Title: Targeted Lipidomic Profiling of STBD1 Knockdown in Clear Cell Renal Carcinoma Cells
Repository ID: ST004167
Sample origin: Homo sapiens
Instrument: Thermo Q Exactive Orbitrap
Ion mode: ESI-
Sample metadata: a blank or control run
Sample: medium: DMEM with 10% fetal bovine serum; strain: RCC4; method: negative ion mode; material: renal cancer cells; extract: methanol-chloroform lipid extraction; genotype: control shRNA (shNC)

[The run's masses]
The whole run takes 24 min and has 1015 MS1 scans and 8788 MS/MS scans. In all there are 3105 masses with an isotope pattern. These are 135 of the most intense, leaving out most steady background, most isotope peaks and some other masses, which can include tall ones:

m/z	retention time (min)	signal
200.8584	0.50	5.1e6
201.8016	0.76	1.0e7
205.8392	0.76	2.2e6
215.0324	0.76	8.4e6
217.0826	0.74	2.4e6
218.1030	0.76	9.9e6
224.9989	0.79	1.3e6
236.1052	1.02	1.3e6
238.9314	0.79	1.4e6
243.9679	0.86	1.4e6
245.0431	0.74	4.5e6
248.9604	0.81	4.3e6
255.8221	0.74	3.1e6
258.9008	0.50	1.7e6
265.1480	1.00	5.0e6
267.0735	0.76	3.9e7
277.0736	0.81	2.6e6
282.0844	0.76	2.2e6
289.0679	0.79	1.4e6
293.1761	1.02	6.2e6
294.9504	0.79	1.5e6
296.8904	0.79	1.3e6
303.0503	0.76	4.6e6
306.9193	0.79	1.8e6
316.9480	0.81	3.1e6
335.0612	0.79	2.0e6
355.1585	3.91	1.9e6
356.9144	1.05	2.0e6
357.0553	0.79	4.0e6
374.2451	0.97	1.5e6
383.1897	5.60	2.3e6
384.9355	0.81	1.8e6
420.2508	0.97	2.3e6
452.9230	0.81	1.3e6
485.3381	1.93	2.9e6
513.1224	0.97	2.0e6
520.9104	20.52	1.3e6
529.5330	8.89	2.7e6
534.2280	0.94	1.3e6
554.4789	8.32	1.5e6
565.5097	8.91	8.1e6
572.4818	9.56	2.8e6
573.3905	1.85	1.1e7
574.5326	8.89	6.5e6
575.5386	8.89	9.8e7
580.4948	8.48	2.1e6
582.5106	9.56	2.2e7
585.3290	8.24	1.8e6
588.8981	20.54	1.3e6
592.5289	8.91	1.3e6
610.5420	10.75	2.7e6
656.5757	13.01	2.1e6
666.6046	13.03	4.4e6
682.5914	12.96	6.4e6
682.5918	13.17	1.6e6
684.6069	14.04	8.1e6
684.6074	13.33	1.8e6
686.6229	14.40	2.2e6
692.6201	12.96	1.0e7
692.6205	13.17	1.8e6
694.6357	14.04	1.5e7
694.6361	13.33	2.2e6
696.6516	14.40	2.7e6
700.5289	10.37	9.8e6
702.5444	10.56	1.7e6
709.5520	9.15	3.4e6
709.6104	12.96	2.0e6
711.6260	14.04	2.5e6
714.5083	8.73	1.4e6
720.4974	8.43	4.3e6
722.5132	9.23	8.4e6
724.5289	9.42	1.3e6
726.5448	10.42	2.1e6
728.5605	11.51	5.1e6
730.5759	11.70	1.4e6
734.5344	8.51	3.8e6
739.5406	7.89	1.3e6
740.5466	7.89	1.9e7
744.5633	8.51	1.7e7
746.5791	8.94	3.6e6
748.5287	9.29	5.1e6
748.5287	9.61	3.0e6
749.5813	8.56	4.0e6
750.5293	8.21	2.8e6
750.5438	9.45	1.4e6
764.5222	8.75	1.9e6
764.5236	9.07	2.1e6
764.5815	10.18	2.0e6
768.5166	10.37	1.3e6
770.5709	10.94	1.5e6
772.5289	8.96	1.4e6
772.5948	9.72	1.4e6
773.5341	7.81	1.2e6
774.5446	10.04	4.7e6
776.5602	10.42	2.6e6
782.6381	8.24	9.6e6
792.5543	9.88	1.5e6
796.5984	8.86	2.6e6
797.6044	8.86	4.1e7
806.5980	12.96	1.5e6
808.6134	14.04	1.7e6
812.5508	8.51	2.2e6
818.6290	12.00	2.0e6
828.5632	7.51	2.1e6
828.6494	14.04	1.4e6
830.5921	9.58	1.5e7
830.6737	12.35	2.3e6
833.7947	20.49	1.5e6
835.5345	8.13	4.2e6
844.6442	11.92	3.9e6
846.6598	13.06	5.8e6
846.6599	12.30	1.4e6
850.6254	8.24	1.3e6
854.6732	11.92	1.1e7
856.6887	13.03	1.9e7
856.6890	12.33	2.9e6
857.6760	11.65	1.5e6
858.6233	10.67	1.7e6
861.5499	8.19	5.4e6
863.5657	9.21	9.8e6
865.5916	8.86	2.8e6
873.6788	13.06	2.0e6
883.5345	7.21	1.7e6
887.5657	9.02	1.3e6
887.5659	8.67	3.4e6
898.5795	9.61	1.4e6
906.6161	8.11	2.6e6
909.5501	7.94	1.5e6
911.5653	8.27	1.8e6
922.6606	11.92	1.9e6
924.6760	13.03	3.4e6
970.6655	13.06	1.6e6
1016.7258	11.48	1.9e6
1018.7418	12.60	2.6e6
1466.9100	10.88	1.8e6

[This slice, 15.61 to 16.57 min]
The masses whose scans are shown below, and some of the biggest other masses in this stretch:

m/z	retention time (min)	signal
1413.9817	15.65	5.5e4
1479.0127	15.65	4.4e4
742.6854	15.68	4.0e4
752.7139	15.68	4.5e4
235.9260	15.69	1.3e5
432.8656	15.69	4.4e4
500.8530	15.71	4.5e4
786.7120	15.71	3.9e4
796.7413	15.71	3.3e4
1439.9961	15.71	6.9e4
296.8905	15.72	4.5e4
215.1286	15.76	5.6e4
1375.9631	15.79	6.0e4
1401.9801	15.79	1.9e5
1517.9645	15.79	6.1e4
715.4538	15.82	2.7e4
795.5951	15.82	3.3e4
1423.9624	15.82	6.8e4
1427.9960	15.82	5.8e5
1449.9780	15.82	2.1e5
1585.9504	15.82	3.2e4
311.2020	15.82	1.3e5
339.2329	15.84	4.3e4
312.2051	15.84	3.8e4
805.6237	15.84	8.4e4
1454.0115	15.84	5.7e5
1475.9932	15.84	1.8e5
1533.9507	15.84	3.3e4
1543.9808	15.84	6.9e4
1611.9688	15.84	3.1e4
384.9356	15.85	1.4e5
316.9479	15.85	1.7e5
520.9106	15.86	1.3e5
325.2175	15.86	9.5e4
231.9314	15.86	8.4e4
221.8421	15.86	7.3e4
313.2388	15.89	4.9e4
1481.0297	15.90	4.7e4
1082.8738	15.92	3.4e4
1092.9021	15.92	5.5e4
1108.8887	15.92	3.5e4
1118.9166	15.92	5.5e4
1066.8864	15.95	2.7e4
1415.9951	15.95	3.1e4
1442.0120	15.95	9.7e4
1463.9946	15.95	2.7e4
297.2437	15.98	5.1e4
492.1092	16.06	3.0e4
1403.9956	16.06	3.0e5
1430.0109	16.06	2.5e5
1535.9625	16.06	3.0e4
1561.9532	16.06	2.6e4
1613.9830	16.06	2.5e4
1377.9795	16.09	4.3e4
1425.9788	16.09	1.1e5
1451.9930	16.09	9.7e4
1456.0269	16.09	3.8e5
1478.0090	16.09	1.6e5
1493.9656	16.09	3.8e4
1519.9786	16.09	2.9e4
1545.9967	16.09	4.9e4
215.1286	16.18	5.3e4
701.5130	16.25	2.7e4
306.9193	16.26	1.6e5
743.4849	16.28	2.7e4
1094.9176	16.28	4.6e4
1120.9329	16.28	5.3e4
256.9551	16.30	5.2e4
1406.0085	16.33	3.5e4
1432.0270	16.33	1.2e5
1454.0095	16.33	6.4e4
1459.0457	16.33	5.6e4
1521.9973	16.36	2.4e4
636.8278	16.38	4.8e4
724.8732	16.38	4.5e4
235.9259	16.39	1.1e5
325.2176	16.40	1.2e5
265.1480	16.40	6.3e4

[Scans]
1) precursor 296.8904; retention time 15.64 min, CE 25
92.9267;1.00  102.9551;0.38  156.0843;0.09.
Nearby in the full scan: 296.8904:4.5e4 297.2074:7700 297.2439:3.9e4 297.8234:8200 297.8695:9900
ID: Reads as salt cluster ion (C3H3O6Cl2Na4-). This scan alone may not settle the call. Confidence 0.92. The spectrum may be mixed.

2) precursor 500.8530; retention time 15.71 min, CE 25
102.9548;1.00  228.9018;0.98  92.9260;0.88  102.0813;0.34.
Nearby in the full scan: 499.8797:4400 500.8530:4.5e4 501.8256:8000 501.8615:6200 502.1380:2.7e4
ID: Likely inorganic or metal-containing ion. This scan alone may not settle the call. Confidence 0.78.

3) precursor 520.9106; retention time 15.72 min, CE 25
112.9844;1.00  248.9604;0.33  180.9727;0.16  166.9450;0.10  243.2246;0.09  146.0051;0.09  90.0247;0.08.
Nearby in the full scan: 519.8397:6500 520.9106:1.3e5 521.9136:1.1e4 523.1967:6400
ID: Likely inorganic or metal-containing ion. Confidence 0.80.

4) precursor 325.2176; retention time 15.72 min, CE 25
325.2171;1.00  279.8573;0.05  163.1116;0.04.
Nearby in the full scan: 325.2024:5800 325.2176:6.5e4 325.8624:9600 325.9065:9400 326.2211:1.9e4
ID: The ion is C22H29O2-. This scan alone may not settle the call.

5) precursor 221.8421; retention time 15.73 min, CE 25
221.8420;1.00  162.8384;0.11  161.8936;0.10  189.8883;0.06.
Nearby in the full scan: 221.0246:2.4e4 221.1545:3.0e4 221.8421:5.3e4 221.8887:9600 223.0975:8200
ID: Likely inorganic or metal-containing ion. Confidence 0.80.

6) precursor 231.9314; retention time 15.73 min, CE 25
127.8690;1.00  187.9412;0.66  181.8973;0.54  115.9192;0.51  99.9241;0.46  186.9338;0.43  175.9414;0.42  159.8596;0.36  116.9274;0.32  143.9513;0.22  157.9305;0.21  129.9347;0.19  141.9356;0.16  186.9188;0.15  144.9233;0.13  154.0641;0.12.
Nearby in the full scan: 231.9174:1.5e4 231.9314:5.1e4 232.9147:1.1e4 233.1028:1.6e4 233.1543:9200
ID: Likely inorganic or metal-containing ion. Confidence 0.80.

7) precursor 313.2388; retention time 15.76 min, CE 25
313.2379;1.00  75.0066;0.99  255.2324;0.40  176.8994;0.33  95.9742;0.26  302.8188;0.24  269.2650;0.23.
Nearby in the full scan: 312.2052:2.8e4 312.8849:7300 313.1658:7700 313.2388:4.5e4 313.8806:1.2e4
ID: Tentative composition C18H33O4-. Much of the strong signal is not assigned to this ion.

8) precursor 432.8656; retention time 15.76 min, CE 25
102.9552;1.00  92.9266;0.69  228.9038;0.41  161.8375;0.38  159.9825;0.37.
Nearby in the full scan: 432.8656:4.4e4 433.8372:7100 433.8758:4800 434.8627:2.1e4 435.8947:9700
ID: Likely inorganic or metal-containing ion. Confidence 0.65.

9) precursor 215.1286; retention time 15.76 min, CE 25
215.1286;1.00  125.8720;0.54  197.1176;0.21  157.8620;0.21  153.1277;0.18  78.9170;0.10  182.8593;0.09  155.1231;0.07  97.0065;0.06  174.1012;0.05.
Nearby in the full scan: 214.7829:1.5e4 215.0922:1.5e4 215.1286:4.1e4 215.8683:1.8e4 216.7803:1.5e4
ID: Likely formula C11H20O4 ([M-H]-, ion C11H19O4-). The spectrum may be mixed.

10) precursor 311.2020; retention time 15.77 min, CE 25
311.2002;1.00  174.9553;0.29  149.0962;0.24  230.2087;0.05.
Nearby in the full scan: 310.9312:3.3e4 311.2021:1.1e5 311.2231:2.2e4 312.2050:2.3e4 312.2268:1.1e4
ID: Tentative composition C21H27O2-. This scan alone may not settle the call.

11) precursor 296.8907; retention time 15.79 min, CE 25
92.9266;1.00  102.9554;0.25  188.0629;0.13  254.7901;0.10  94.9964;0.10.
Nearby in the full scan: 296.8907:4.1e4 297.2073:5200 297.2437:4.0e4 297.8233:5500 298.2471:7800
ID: Likely inorganic or metal-containing ion. Confidence 0.65. The spectrum may be mixed.

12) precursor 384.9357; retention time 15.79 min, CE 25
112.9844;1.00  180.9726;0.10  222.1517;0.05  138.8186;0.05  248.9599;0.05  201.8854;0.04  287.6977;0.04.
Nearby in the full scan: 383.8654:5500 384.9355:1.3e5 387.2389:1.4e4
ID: Reads as salt cluster ion (C6O6F9Na2-). Confidence 0.96.

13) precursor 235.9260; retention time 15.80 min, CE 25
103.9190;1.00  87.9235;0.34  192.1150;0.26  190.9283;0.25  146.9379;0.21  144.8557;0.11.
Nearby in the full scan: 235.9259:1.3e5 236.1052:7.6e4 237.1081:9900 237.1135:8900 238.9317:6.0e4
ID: Likely inorganic or metal-containing ion. Confidence 0.80.

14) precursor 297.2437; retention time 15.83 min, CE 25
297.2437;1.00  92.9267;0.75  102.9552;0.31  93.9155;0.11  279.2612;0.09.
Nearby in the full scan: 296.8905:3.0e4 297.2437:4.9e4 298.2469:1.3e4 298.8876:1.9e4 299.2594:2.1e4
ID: Tentative composition C18H33O3-. Much of the strong signal is not assigned to this ion.

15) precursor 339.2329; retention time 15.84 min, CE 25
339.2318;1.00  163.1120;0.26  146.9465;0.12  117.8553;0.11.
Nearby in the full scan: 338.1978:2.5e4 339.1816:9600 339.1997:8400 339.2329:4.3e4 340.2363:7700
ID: Likely formula C23H32O2 ([M-H]-, ion C23H31O2-). Confidence 0.76.
Peak formulas, by exact mass: 339.2318 C23H31O2- precursor | 163.1120 C11H15O-
Ranked candidates for C23H32O2 [M-H]-: 2,2`-Methylenebis(6-tert-butyl-p-cresol), Cc1cc(Cc2cc(C)cc(C(C)(C)C)c2O)c(O)c(C(C)(C)C)c1: 0.38 | Cc1ccc(Cc2ccc(C)c(C(C)(C)C)c2O)c(O)c1C(C)(C)C: 0.04 | other: 0.58

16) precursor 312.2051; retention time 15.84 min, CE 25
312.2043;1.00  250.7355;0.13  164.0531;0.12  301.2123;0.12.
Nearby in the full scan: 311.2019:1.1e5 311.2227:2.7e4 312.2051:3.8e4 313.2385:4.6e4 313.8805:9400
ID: Tentative composition C21H27O2-. What was isolated is the M+1 isotope of that ion.

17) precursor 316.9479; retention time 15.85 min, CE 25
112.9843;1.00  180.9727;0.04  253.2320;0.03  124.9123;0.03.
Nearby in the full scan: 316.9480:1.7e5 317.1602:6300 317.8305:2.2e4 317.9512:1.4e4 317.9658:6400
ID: Likely inorganic or metal-containing ion. Confidence 0.65.

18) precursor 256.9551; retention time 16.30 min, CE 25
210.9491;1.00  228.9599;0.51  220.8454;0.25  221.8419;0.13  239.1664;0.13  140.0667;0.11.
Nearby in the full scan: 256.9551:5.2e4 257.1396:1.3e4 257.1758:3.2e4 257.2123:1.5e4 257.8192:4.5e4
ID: Likely inorganic or metal-containing ion. Confidence 0.80. The spectrum may be mixed.

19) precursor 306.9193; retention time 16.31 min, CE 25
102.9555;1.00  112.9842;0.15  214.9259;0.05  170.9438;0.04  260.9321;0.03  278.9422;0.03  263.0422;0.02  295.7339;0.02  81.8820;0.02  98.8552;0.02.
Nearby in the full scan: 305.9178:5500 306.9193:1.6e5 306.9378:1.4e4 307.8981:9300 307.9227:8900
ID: Likely inorganic or metal-containing ion. Confidence 0.80.

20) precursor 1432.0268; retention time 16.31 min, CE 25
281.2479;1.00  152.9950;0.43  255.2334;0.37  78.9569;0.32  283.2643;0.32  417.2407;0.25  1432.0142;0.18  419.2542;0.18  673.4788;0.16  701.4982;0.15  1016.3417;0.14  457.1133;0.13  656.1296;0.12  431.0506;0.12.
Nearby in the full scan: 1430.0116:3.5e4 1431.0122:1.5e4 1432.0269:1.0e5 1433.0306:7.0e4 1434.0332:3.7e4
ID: Tentative composition C79H149O17P2-. This scan alone may not settle the call. Confidence 0.70.
Peak formulas, by exact mass: 1432.0142 C79H149O17P2- precursor | 417.2407 C21H38O6P- | 283.2643 C18H35O2- | 281.2479 C18H33O2- | 255.2334 C16H31O2- | 152.9950 C3H6O5P-

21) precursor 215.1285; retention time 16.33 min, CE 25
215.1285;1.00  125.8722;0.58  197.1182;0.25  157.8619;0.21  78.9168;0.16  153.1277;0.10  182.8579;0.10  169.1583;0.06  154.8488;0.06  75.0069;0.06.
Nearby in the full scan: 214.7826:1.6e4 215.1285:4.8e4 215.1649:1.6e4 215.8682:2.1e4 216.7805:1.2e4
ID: Tentative composition C11H19O4-. This scan alone may not settle the call. The spectrum may be mixed.

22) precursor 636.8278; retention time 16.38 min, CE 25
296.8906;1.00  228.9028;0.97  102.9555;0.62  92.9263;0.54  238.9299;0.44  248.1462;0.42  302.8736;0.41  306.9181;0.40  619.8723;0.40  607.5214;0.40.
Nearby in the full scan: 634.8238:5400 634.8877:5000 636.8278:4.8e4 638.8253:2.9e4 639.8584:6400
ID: Likely inorganic or metal-containing ion. Confidence 0.80.

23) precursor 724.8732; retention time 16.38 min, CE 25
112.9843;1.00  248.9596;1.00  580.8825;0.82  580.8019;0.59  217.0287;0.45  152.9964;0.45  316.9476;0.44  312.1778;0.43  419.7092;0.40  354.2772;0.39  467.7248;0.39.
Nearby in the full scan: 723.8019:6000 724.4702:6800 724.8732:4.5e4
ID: Reads as salt cluster ion (C11H7O18F6Na8-). This scan alone may not settle the call. Confidence 0.85.

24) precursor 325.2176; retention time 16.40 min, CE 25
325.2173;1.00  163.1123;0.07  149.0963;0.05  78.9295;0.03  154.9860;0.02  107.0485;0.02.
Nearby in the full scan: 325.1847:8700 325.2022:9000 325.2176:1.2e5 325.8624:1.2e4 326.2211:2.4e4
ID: Tentative composition C22H29O2-. Confidence 0.90.
Peak formulas, by exact mass: 325.2173 C22H29O2- precursor | 163.1123 C11H15O- | 149.0963 C10H13O-

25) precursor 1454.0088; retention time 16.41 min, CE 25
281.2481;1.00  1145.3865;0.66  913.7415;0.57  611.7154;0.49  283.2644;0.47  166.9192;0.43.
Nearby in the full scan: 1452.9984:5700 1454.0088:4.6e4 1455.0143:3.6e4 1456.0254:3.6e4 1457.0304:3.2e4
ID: Tentative composition C79H148NaO17P2-. Another ion of the same compound would help confirm this. Much of the strong signal is not assigned to this ion.

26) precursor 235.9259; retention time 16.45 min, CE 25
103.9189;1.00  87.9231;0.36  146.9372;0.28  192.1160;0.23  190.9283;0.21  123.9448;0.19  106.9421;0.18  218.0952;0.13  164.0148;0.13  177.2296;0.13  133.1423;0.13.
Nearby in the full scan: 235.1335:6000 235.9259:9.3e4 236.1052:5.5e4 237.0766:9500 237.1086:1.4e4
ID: Likely inorganic or metal-containing ion. Confidence 0.80.

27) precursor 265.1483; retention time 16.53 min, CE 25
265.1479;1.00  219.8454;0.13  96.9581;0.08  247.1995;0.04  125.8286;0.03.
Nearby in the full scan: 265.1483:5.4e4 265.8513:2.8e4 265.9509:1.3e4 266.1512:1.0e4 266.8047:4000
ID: Likely inorganic or metal-containing ion. This scan alone may not settle the call. Confidence 0.78.

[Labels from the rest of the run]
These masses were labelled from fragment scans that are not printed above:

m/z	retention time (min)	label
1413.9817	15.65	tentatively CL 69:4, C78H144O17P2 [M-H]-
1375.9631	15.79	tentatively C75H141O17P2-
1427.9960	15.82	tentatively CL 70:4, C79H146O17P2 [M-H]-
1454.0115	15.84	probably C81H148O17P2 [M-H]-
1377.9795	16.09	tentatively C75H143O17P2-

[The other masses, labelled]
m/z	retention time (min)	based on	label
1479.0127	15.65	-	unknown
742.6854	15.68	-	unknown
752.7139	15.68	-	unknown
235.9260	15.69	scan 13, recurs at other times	probably an inorganic or metal-containing ion (perhaps background, or a peak's tail)
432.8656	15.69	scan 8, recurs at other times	probably an inorganic or metal-containing ion (perhaps background, or a peak's tail)
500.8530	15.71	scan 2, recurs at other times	probably an inorganic or metal-containing ion (perhaps background, or a peak's tail)
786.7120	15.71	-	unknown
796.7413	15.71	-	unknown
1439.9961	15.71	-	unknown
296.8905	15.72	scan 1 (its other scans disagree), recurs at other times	probably a salt cluster ion (perhaps background, or a peak's tail)
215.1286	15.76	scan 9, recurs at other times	probably C11H20O4 [M-H]- (the spectrum may be mixed) (perhaps background, or a peak's tail)
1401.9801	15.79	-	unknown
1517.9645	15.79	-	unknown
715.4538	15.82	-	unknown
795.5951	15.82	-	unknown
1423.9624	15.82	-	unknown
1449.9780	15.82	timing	probably [M+Na-2H]- of the molecule that gives 1427.9960 (tentatively CL 70:4)
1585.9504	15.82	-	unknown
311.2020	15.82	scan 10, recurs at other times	tentatively C21H27O2- (perhaps background, or a peak's tail)
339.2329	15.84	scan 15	probably C23H32O2 [M-H]-
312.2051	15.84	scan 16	perhaps an isotope peak of C21H27O2-
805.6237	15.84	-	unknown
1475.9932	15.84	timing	probably [M+Na-2H]- of the molecule that gives 1454.0115 (C81H148O17P2)
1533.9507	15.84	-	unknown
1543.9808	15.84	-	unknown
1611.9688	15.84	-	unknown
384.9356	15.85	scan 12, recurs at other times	probably a salt cluster ion (perhaps background, or a peak's tail)
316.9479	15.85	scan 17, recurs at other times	probably an inorganic or metal-containing ion (perhaps background, or a peak's tail)
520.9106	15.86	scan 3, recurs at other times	probably an inorganic or metal-containing ion (perhaps background, or a peak's tail)
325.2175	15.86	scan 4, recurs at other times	probably C22H29O2- (perhaps background, or a peak's tail)
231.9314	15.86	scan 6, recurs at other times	probably an inorganic or metal-containing ion (perhaps background, or a peak's tail)
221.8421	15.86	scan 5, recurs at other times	probably an inorganic or metal-containing ion (perhaps background, or a peak's tail)
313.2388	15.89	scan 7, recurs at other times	tentatively C18H33O4- (the spectrum may be mixed) (perhaps background, or a peak's tail)
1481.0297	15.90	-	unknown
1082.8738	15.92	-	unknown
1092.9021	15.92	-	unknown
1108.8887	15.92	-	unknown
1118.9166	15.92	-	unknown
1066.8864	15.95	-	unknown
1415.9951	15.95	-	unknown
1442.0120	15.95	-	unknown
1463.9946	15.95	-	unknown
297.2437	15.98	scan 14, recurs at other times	tentatively C18H33O3- (the spectrum may be mixed) (perhaps background, or a peak's tail)
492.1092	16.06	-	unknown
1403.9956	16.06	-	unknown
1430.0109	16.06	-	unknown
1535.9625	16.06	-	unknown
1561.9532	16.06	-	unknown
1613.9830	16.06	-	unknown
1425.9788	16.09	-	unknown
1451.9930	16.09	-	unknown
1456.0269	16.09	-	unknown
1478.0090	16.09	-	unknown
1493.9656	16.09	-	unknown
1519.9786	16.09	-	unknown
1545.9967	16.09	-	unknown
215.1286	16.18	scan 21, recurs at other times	tentatively C11H19O4- (the spectrum may be mixed) (perhaps background, or a peak's tail)
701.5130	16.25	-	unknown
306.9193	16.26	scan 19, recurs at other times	probably an inorganic or metal-containing ion (perhaps background, or a peak's tail)
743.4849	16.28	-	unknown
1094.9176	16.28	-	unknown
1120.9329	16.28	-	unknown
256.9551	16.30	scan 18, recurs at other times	probably an inorganic or metal-containing ion (perhaps background, or a peak's tail)
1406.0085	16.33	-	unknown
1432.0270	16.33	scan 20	tentatively C79H149O17P2-
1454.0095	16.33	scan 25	tentatively C79H148NaO17P2- (the spectrum may be mixed)
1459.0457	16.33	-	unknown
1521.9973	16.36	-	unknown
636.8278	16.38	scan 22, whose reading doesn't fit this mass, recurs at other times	unknown (perhaps background, or a peak's tail)
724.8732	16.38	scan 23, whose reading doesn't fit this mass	unknown
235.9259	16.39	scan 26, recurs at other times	probably an inorganic or metal-containing ion (perhaps background, or a peak's tail)
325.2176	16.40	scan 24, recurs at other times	tentatively C22H29O2- (perhaps background, or a peak's tail)
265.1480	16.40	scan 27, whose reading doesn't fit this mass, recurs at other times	unknown (perhaps background, or a peak's tail)

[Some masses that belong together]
- At 15.82 min, 2 masses probably come from one molecule, tentatively CL 70:4 (C79H146O17P2): 1427.9960 [M-H]- and 1449.9780 [M+Na-2H]-.
- At 15.84 min, 2 masses probably come from one molecule, C81H148O17P2: 1454.0115 [M-H]- and 1475.9932 [M+Na-2H]-.